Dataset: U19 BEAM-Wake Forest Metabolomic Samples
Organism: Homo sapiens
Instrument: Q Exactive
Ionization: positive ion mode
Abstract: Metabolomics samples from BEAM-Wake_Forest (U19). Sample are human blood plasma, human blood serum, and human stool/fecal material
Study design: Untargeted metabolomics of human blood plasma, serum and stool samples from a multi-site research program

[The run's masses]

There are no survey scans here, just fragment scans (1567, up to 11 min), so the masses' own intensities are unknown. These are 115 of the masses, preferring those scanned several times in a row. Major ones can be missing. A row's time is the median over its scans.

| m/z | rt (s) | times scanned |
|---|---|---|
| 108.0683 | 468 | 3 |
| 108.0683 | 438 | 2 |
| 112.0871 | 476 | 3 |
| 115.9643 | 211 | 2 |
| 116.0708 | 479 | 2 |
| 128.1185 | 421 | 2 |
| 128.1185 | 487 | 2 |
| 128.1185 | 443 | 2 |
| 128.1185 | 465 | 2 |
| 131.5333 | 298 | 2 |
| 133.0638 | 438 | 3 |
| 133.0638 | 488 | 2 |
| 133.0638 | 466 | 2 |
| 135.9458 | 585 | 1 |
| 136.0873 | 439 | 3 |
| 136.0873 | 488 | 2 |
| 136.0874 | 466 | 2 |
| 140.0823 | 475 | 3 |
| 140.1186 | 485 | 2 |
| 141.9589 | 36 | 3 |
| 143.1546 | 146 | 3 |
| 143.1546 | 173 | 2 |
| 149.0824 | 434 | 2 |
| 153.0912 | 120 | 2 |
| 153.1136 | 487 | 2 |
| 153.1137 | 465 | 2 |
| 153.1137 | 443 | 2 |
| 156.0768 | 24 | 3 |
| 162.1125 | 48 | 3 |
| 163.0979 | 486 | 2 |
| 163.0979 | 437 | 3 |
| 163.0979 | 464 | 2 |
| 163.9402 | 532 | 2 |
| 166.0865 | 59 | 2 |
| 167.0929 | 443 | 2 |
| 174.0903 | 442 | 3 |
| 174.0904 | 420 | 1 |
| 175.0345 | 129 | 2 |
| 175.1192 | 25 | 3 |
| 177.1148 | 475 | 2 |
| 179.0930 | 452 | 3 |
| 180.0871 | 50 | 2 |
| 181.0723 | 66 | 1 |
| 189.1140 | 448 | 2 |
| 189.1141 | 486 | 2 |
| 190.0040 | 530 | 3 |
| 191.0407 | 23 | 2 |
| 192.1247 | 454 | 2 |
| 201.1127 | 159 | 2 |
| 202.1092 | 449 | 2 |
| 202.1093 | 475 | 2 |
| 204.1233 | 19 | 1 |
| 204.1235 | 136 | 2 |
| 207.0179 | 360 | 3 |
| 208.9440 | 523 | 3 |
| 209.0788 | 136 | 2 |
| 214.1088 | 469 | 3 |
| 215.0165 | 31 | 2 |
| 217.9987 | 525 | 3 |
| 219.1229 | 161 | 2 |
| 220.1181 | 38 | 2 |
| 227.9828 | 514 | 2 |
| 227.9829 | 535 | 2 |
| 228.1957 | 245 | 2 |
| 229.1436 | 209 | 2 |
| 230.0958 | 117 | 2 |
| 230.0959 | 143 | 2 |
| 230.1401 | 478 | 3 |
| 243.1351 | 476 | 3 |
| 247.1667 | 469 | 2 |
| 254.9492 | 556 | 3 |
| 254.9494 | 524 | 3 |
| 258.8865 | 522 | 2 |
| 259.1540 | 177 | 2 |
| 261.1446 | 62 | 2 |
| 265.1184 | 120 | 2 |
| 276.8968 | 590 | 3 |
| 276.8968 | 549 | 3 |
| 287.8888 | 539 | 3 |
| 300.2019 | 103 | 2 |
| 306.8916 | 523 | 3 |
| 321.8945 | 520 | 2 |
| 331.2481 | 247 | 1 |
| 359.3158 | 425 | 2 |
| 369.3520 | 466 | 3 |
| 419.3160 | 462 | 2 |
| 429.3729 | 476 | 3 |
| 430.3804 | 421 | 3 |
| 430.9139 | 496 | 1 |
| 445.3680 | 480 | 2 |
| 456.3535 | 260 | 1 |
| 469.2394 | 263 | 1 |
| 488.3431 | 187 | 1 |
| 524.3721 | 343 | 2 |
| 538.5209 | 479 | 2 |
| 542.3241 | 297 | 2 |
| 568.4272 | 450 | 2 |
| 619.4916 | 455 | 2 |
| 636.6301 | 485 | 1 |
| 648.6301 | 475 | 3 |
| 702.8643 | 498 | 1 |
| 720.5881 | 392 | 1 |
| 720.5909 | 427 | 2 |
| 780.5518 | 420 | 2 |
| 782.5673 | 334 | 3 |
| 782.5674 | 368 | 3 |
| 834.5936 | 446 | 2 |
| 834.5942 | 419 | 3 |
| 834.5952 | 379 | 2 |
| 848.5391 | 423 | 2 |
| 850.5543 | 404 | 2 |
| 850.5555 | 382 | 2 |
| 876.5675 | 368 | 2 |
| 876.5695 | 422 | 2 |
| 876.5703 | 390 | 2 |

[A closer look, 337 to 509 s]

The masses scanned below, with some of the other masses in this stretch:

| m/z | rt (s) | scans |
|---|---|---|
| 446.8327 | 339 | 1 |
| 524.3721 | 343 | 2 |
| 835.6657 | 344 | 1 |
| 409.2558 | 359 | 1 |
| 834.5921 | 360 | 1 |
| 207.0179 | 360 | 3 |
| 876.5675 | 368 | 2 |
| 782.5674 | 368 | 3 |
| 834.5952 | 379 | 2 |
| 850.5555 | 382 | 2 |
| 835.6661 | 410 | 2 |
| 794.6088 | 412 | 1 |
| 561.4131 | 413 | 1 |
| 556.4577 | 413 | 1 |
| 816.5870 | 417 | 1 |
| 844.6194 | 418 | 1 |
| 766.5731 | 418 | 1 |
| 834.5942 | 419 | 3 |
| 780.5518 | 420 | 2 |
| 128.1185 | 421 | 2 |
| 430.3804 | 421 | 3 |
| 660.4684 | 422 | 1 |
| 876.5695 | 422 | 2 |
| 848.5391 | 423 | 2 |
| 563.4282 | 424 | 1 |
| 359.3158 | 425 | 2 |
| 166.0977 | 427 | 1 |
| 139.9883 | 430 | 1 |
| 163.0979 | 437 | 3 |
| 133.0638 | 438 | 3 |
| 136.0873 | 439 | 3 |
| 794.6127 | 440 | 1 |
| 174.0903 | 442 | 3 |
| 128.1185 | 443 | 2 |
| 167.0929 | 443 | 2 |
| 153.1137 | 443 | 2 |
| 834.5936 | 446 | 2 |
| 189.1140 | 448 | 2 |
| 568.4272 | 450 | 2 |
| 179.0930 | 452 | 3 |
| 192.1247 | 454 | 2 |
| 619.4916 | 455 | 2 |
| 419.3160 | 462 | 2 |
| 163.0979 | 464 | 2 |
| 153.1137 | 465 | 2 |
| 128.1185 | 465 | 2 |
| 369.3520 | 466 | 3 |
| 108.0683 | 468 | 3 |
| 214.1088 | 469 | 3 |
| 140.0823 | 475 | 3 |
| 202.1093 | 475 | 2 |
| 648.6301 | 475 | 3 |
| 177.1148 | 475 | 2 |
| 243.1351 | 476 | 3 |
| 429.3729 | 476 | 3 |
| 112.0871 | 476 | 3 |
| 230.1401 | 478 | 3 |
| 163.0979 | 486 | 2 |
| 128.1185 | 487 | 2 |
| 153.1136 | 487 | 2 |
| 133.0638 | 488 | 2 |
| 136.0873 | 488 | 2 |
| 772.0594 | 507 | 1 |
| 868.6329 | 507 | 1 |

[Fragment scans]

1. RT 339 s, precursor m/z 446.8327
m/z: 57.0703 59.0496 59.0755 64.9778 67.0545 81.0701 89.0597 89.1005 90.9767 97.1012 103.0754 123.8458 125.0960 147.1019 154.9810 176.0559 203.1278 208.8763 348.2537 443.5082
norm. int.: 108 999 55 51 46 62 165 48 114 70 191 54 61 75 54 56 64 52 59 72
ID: Low-mass fragments fit 147.1019 C7H15O3+, 125.0960 C8H13O+, 103.0754 C5H11O2+, 97.1012 C7H13+, 89.0597 C4H9O2+, 81.0701 C6H9+, 59.0496 C3H7O+, 57.0703 C4H9+. Formula: undetermined. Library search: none.

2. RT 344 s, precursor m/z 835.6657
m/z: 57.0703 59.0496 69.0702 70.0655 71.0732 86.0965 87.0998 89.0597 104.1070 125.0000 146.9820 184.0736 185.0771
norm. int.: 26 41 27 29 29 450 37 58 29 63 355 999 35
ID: Tentative composition C47H93N2NaO6P+. (p = 0.60).
Peaks:
  146.9820 = C2H5NaO4P+
  86.0965 = C5H12N+
  59.0496 = C3H7O+

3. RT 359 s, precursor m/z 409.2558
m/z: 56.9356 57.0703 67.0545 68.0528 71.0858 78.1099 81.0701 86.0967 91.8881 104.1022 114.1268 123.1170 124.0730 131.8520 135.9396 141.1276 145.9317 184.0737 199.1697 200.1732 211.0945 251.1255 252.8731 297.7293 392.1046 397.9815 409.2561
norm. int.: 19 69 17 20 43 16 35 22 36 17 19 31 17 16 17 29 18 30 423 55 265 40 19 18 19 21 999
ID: Tentative composition C21H38NaO6+. Another ion of the same compound would help confirm this. (p = 0.60).
Peaks:
  409.2561 = C21H38NaO6+ precursor
  251.1255 = C12H20NaO4+
  211.0945 = C9H16NaO4+
  199.1697 = C12H23O2+
  141.1276 = C9H17O+
  123.1170 = C9H15+
  81.0701 = C6H9+
  71.0858 = C5H11+
  57.0703 = C4H9+

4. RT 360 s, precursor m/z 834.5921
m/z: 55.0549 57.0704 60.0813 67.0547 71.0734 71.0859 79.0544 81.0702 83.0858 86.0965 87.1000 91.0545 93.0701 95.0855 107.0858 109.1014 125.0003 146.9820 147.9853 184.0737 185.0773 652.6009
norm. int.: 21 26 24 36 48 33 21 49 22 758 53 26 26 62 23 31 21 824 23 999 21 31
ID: Low-mass fragments fit 95.0855 C7H11+, 86.0965 C5H12N+. Formula: undetermined. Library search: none.

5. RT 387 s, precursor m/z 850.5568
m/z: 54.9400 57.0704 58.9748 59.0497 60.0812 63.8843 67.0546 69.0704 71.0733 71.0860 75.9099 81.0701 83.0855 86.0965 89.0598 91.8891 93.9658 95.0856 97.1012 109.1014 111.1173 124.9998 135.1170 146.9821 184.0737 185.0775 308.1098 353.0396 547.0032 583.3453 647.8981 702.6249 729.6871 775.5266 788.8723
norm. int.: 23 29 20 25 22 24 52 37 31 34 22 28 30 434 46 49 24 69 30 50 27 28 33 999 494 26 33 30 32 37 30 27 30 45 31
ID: Low-mass fragments fit 109.1014 C8H13+, 95.0856 C7H11+, 86.0965 C5H12N+, 67.0546 C5H7+. Formula: undetermined. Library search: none.

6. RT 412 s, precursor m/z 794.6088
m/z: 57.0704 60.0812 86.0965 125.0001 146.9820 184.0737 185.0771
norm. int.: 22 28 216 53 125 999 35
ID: Likely formula C46H84NO7P ([M+H]+, ion C46H85NO7P+). This scan alone may not settle the call. (p = 0.76).
Peaks:
  184.0737 = C5H15NO4P+
  125.0001 = C2H6O4P+
  86.0965 = C5H12N+

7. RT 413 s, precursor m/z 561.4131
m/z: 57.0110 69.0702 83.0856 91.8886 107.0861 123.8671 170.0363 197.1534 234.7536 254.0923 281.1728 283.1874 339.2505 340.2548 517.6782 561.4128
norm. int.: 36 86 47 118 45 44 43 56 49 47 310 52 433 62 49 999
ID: Tentative composition C32H58NaO6+. This scan alone may not settle the call. (p = 0.74).
Peaks:
  561.4128 = C32H58NaO6+ precursor
  339.2505 = C18H36NaO4+
  283.1874 = C14H28NaO4+
  281.1728 = C14H26NaO4+
  197.1534 = C12H21O2+
  107.0861 = C8H11+
  83.0856 = C6H11+
  69.0702 = C5H9+

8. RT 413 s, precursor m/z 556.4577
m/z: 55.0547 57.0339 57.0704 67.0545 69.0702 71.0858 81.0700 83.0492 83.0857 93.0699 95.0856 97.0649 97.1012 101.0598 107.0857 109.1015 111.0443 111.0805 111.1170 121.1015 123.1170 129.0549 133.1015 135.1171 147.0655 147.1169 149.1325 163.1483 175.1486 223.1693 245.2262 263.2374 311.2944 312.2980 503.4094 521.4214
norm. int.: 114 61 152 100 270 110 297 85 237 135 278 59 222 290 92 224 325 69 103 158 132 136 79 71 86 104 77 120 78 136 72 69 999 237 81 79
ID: Tentative composition C32H62NO6+. (p = 0.70).
Peaks:
  521.4214 = C32H57O5+
  503.4094 = C32H55O4+
  311.2944 = C20H39O2+
  263.2374 = C18H31O+
  245.2262 = C18H29+
  223.1693 = C14H23O2+
  175.1486 = C13H19+
  163.1483 = C12H19+
  149.1325 = C11H17+
  147.1169 = C11H15+
  147.0655 = C6H11O4+
  135.1171 = C10H15+
  133.1015 = C10H13+
  129.0549 = C6H9O3+
  123.1170 = C9H15+
  121.1015 = C9H13+
  111.1170 = C8H15+
  111.0805 = C7H11O+
  111.0443 = C6H7O2+
  109.1015 = C8H13+
  107.0857 = C8H11+
  101.0598 = C5H9O2+
  97.1012 = C7H13+
  97.0649 = C6H9O+
  95.0856 = C7H11+
  93.0699 = C7H9+
  83.0857 = C6H11+
  83.0492 = C5H7O+
  81.0700 = C6H9+
  71.0858 = C5H11+
  69.0702 = C5H9+
  67.0545 = C5H7+
  57.0704 = C4H9+
  57.0339 = C3H5O+
  55.0547 = C4H7+

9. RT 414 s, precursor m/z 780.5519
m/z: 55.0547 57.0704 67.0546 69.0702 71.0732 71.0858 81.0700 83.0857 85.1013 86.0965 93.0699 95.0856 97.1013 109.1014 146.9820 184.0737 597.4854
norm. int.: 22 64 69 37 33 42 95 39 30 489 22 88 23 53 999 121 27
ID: Likely formula C42H80NO8P ([M+Na]+, ion C42H80NNaO8P+). (p = 0.88). Class: Glycerophospholipids.
Peaks:
  146.9820 = C2H5NaO4P+
  109.1014 = C8H13+
  95.0856 = C7H11+
  86.0965 = C5H12N+
  81.0700 = C6H9+
  71.0858 = C5H11+
  67.0546 = C5H7+
  57.0704 = C4H9+

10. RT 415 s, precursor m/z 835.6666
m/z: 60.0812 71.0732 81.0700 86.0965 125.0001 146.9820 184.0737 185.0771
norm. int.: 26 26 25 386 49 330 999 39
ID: Tentative composition C47H93N2NaO6P+. (p = 0.60).
Peaks:
  146.9820 = C2H5NaO4P+
  86.0965 = C5H12N+

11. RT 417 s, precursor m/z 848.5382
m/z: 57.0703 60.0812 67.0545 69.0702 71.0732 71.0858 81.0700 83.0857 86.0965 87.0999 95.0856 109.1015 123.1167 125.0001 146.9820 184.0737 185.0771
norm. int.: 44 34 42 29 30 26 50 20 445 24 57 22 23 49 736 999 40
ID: Low-mass fragments fit 95.0856 C7H11+, 86.0965 C5H12N+, 81.0700 C6H9+. Formula: undetermined. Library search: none.

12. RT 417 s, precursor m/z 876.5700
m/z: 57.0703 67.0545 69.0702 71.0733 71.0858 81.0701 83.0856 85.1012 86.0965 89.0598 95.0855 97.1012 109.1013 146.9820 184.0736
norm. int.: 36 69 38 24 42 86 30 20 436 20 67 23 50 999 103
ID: Low-mass fragments fit 109.1013 C8H13+, 95.0855 C7H11+, 86.0965 C5H12N+, 81.0701 C6H9+, 67.0545 C5H7+. Formula: undetermined. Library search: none.

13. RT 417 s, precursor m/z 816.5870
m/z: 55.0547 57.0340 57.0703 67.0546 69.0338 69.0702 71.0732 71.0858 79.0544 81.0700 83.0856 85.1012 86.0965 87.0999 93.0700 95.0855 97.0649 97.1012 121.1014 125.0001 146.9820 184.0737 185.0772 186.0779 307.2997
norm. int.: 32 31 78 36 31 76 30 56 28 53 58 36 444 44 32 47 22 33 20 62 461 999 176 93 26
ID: Tentative composition C46H84NNaO7P+. (p = 0.57).
Peaks:
  146.9820 = C2H5NaO4P+
  95.0855 = C7H11+
  86.0965 = C5H12N+
  83.0856 = C6H11+
  81.0700 = C6H9+
  71.0858 = C5H11+
  69.0702 = C5H9+
  57.0703 = C4H9+

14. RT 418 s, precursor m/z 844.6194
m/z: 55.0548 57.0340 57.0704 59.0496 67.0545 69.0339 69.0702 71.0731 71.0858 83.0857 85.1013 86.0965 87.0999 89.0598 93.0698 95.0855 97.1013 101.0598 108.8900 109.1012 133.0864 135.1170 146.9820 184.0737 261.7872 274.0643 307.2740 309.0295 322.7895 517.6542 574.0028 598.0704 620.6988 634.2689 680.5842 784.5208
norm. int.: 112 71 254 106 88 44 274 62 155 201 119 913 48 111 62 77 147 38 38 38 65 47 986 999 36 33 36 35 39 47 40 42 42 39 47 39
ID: Tentative composition C48H88NNaO7P+. Another ion of the same compound would help confirm this. (p = 0.63).
Peaks:
  146.9820 = C2H5NaO4P+
  135.1170 = C10H15+
  97.1013 = C7H13+
  95.0855 = C7H11+
  93.0698 = C7H9+
  86.0965 = C5H12N+
  85.1013 = C6H13+
  83.0857 = C6H11+
  71.0858 = C5H11+
  69.0702 = C5H9+
  69.0339 = C4H5O+
  67.0545 = C5H7+
  59.0496 = C3H7O+
  57.0704 = C4H9+
  57.0340 = C3H5O+
  55.0548 = C4H7+

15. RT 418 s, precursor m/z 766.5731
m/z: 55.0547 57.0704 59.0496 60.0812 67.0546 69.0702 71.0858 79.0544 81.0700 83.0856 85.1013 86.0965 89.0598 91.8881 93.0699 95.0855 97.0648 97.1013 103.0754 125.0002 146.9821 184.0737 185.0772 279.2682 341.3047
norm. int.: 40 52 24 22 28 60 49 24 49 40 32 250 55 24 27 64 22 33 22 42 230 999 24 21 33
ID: Tentative composition C44H81NO7P+. (p = 0.79). Class: Glycerophospholipids.
Peaks:
  184.0737 = C5H15NO4P+
  125.0002 = C2H6O4P+
  95.0855 = C7H11+
  86.0965 = C5H12N+
  81.0700 = C6H9+
  71.0858 = C5H11+
  69.0702 = C5H9+
  57.0704 = C4H9+
  55.0547 = C4H7+

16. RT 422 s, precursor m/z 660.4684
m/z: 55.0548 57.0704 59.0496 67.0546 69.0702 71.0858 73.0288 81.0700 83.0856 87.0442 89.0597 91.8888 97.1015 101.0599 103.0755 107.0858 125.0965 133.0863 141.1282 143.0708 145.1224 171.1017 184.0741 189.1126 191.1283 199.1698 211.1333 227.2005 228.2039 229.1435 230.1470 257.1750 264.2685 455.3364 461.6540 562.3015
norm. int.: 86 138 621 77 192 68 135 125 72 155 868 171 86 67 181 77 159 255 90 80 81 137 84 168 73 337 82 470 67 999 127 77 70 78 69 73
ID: Candidate ion formulas, none certain: C35H66NO10+, score 0.75. Under C35H66NO10+: assigned ions: 455.3364 C26H47O6+, 264.2685 C18H34N+, 257.1750 C14H25O4+, 229.1435 C12H21O4+, 227.2005 C14H27O2+, 211.1333 C12H19O3+, 199.1698 C12H23O2+, 191.1283 C9H19O4+, 189.1126 C9H17O4+, 171.1017 C9H15O3+, 145.1224 C8H17O2+, 143.0708 C7H11O3+, 141.1282 C9H17O+, 125.0965 C8H13O+, 107.0858 C8H11+, 103.0755 C5H11O2+, 101.0599 C5H9O2+, 97.1015 C7H13+, 87.0442 C4H7O2+, 83.0856 C6H11+, 81.0700 C6H9+, 73.0288 C3H5O2+, 71.0858 C5H11+, 69.0702 C5H9+, 67.0546 C5H7+, 59.0496 C3H7O+, 57.0704 C4H9+, 55.0548 C4H7+. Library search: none.

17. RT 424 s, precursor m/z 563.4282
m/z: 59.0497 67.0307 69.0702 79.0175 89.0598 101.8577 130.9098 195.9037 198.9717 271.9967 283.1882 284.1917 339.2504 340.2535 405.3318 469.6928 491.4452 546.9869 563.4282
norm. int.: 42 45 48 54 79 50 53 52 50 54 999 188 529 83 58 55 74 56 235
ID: Likely formula C32H60O6 ([M+Na]+, ion C32H60NaO6+). Another ion of the same compound would help confirm this. (p = 0.86).
Peaks:
  563.4282 = C32H60NaO6+ precursor
  339.2504 = C18H36NaO4+
  283.1882 = C14H28NaO4+
  79.0175 = C5H3O+
  69.0702 = C5H9+
  59.0497 = C3H7O+

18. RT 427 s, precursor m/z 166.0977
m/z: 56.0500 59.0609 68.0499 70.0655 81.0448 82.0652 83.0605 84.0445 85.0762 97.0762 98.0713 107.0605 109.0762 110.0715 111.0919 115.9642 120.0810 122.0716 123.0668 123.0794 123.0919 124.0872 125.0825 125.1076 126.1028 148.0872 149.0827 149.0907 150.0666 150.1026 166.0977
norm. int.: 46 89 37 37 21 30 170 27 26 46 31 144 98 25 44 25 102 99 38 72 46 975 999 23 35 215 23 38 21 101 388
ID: Likely formula C8H11N3O ([M+H]+, ion C8H12N3O+). (p = 0.87).
Possible structures for C8H11N3O [M+H]+ (probability):
  N-(2,5-dimethylpyrimidin-4-yl)acetamide, CC(=O)Nc1nc(C)ncc1C (in silico) 9%
  CC(=O)Nc1cnc(C)nc1C (in silico) 4%
  CC(=O)Nc1nc(C)cnc1C (in silico) 4%
  none of these 83%
Peaks:
  166.0977 = C8H12N3O+ precursor
  148.0872 = C8H10N3+
  124.0872 = C6H10N3+
  123.0919 = C7H11N2+
  122.0716 = C6H8N3+
  111.0919 = C6H11N2+
  109.0762 = C6H9N2+
  107.0605 = C6H7N2+
  97.0762 = C5H9N2+
  83.0605 = C4H7N2+
  59.0609 = C2H7N2+
  56.0500 = C3H6N+

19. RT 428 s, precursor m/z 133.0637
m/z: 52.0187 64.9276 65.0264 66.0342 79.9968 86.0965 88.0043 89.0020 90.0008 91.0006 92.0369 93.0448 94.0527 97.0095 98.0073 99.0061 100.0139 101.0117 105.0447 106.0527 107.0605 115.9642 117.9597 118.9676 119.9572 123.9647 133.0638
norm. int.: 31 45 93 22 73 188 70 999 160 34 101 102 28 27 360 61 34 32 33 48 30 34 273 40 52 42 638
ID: Low-mass fragments fit 93.0448 C5H5N2+, 86.0965 C5H12N+. Formula: undetermined. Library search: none.

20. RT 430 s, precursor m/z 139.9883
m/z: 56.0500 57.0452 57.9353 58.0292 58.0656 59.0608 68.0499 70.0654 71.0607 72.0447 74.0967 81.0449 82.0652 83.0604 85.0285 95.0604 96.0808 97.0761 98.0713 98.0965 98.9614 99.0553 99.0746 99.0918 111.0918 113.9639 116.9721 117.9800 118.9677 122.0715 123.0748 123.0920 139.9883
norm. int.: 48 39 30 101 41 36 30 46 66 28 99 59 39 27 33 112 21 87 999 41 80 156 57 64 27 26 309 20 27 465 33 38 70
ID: Formula: undetermined. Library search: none.

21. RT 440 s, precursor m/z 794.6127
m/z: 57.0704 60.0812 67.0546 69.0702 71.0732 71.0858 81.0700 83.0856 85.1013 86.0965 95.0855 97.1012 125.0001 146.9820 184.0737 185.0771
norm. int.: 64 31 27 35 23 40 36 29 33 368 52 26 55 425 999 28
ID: Low-mass fragments fit 95.0855 C7H11+, 86.0965 C5H12N+, 57.0704 C4H9+. Formula: undetermined. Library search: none.

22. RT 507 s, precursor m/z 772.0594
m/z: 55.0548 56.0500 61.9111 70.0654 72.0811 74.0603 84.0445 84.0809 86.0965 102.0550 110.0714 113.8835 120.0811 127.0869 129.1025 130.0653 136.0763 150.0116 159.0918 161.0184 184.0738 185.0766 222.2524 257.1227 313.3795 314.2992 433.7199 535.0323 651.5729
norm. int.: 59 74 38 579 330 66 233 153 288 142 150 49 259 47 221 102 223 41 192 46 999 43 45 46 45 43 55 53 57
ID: Low-mass fragments fit 159.0918 C10H11N2+, 136.0763 C8H10NO+, 130.0653 C9H8N+, 129.1025 C6H13N2O+, 120.0811 C8H10N+, 110.0714 C5H8N3+, 102.0550 C4H8NO2+, 86.0965 C5H12N+, 84.0809 C5H10N+, 84.0445 C4H6NO+, 74.0603 C3H8NO+, 72.0811 C4H10N+, 70.0654 C4H8N+, 56.0500 C3H6N+. Formula: undetermined. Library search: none.

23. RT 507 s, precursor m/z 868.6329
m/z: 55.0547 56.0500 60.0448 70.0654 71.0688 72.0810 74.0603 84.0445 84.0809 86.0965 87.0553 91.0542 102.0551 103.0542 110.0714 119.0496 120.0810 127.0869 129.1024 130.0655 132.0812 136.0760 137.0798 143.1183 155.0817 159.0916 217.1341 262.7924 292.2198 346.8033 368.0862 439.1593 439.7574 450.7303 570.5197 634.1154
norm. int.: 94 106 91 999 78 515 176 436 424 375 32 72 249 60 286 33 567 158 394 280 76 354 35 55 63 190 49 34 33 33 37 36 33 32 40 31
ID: Low-mass fragments fit 159.0916 C10H11N2+, 155.0817 C7H11N2O2+, 143.1183 C7H15N2O+, 136.0760 C8H10NO+, 132.0812 C9H10N+, 130.0655 C9H8N+, 129.1024 C6H13N2O+, 127.0869 C6H11N2O+, 120.0810 C8H10N+, 110.0714 C5H8N3+, 103.0542 C8H7+, 102.0551 C4H8NO2+, 91.0542 C7H7+, 86.0965 C5H12N+, 84.0809 C5H10N+, 84.0445 C4H6NO+, 74.0603 C3H8NO+, 72.0810 C4H10N+, 70.0654 C4H8N+, 60.0448 C2H6NO+, 56.0500 C3H6N+, 55.0547 C4H7+. Formula: undetermined. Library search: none.

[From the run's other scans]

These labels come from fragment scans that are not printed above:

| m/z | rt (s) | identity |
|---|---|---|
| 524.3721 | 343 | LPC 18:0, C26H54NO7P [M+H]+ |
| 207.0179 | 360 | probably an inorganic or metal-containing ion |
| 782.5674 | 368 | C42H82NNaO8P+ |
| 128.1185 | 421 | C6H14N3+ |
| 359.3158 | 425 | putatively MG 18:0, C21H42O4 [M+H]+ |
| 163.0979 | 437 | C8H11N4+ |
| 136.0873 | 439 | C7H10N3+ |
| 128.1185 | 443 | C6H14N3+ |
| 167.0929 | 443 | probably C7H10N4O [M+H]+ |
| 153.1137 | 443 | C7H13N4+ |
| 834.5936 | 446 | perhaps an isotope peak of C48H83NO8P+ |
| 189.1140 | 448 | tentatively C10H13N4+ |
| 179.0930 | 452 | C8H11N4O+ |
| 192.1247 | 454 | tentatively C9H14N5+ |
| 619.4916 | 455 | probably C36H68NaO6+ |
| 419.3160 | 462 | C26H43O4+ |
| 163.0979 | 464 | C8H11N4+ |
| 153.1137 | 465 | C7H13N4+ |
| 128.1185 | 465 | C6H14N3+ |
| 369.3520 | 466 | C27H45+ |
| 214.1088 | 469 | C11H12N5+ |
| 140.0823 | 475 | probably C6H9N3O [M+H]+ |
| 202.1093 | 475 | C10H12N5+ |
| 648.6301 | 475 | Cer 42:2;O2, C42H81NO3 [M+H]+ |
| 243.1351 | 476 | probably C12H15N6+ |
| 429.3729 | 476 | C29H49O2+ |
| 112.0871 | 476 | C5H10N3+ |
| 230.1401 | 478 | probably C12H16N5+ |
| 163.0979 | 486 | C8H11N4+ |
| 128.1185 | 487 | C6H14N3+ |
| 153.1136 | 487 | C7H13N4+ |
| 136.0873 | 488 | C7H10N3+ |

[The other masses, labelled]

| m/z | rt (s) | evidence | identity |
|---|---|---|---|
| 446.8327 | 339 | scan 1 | unknown |
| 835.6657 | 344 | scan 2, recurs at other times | tentatively C47H93N2NaO6P+ (perhaps background, or a peak's tail) |
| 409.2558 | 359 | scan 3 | tentatively C21H38NaO6+ |
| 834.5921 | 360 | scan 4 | unknown |
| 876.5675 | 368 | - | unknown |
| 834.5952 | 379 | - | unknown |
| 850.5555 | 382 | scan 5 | unknown |
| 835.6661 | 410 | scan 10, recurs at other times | tentatively C47H93N2NaO6P+ (perhaps background, or a peak's tail) |
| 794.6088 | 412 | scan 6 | probably C46H84NO7P [M+H]+ |
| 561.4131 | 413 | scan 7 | tentatively C32H58NaO6+ |
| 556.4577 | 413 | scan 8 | tentatively C32H62NO6+ |
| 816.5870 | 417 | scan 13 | tentatively C46H84NNaO7P+ |
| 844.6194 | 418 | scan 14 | tentatively C48H88NNaO7P+ |
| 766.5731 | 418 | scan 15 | tentatively C44H81NO7P+ |
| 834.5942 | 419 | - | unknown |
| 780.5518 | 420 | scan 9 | probably C42H80NO8P [M+Na]+ |
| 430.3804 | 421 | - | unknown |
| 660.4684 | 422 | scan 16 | unknown |
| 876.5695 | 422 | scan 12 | unknown |
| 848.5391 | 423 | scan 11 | unknown |
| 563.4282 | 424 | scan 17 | probably C32H60O6 [M+Na]+ |
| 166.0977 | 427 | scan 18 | probably C8H11N3O [M+H]+ |
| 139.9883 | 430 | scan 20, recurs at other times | unknown (perhaps background, or a peak's tail) |
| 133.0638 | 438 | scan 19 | unknown |
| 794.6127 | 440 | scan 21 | unknown |
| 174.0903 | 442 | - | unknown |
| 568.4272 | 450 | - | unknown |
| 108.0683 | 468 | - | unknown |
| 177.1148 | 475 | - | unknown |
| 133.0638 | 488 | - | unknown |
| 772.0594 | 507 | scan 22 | unknown |
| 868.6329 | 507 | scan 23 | unknown |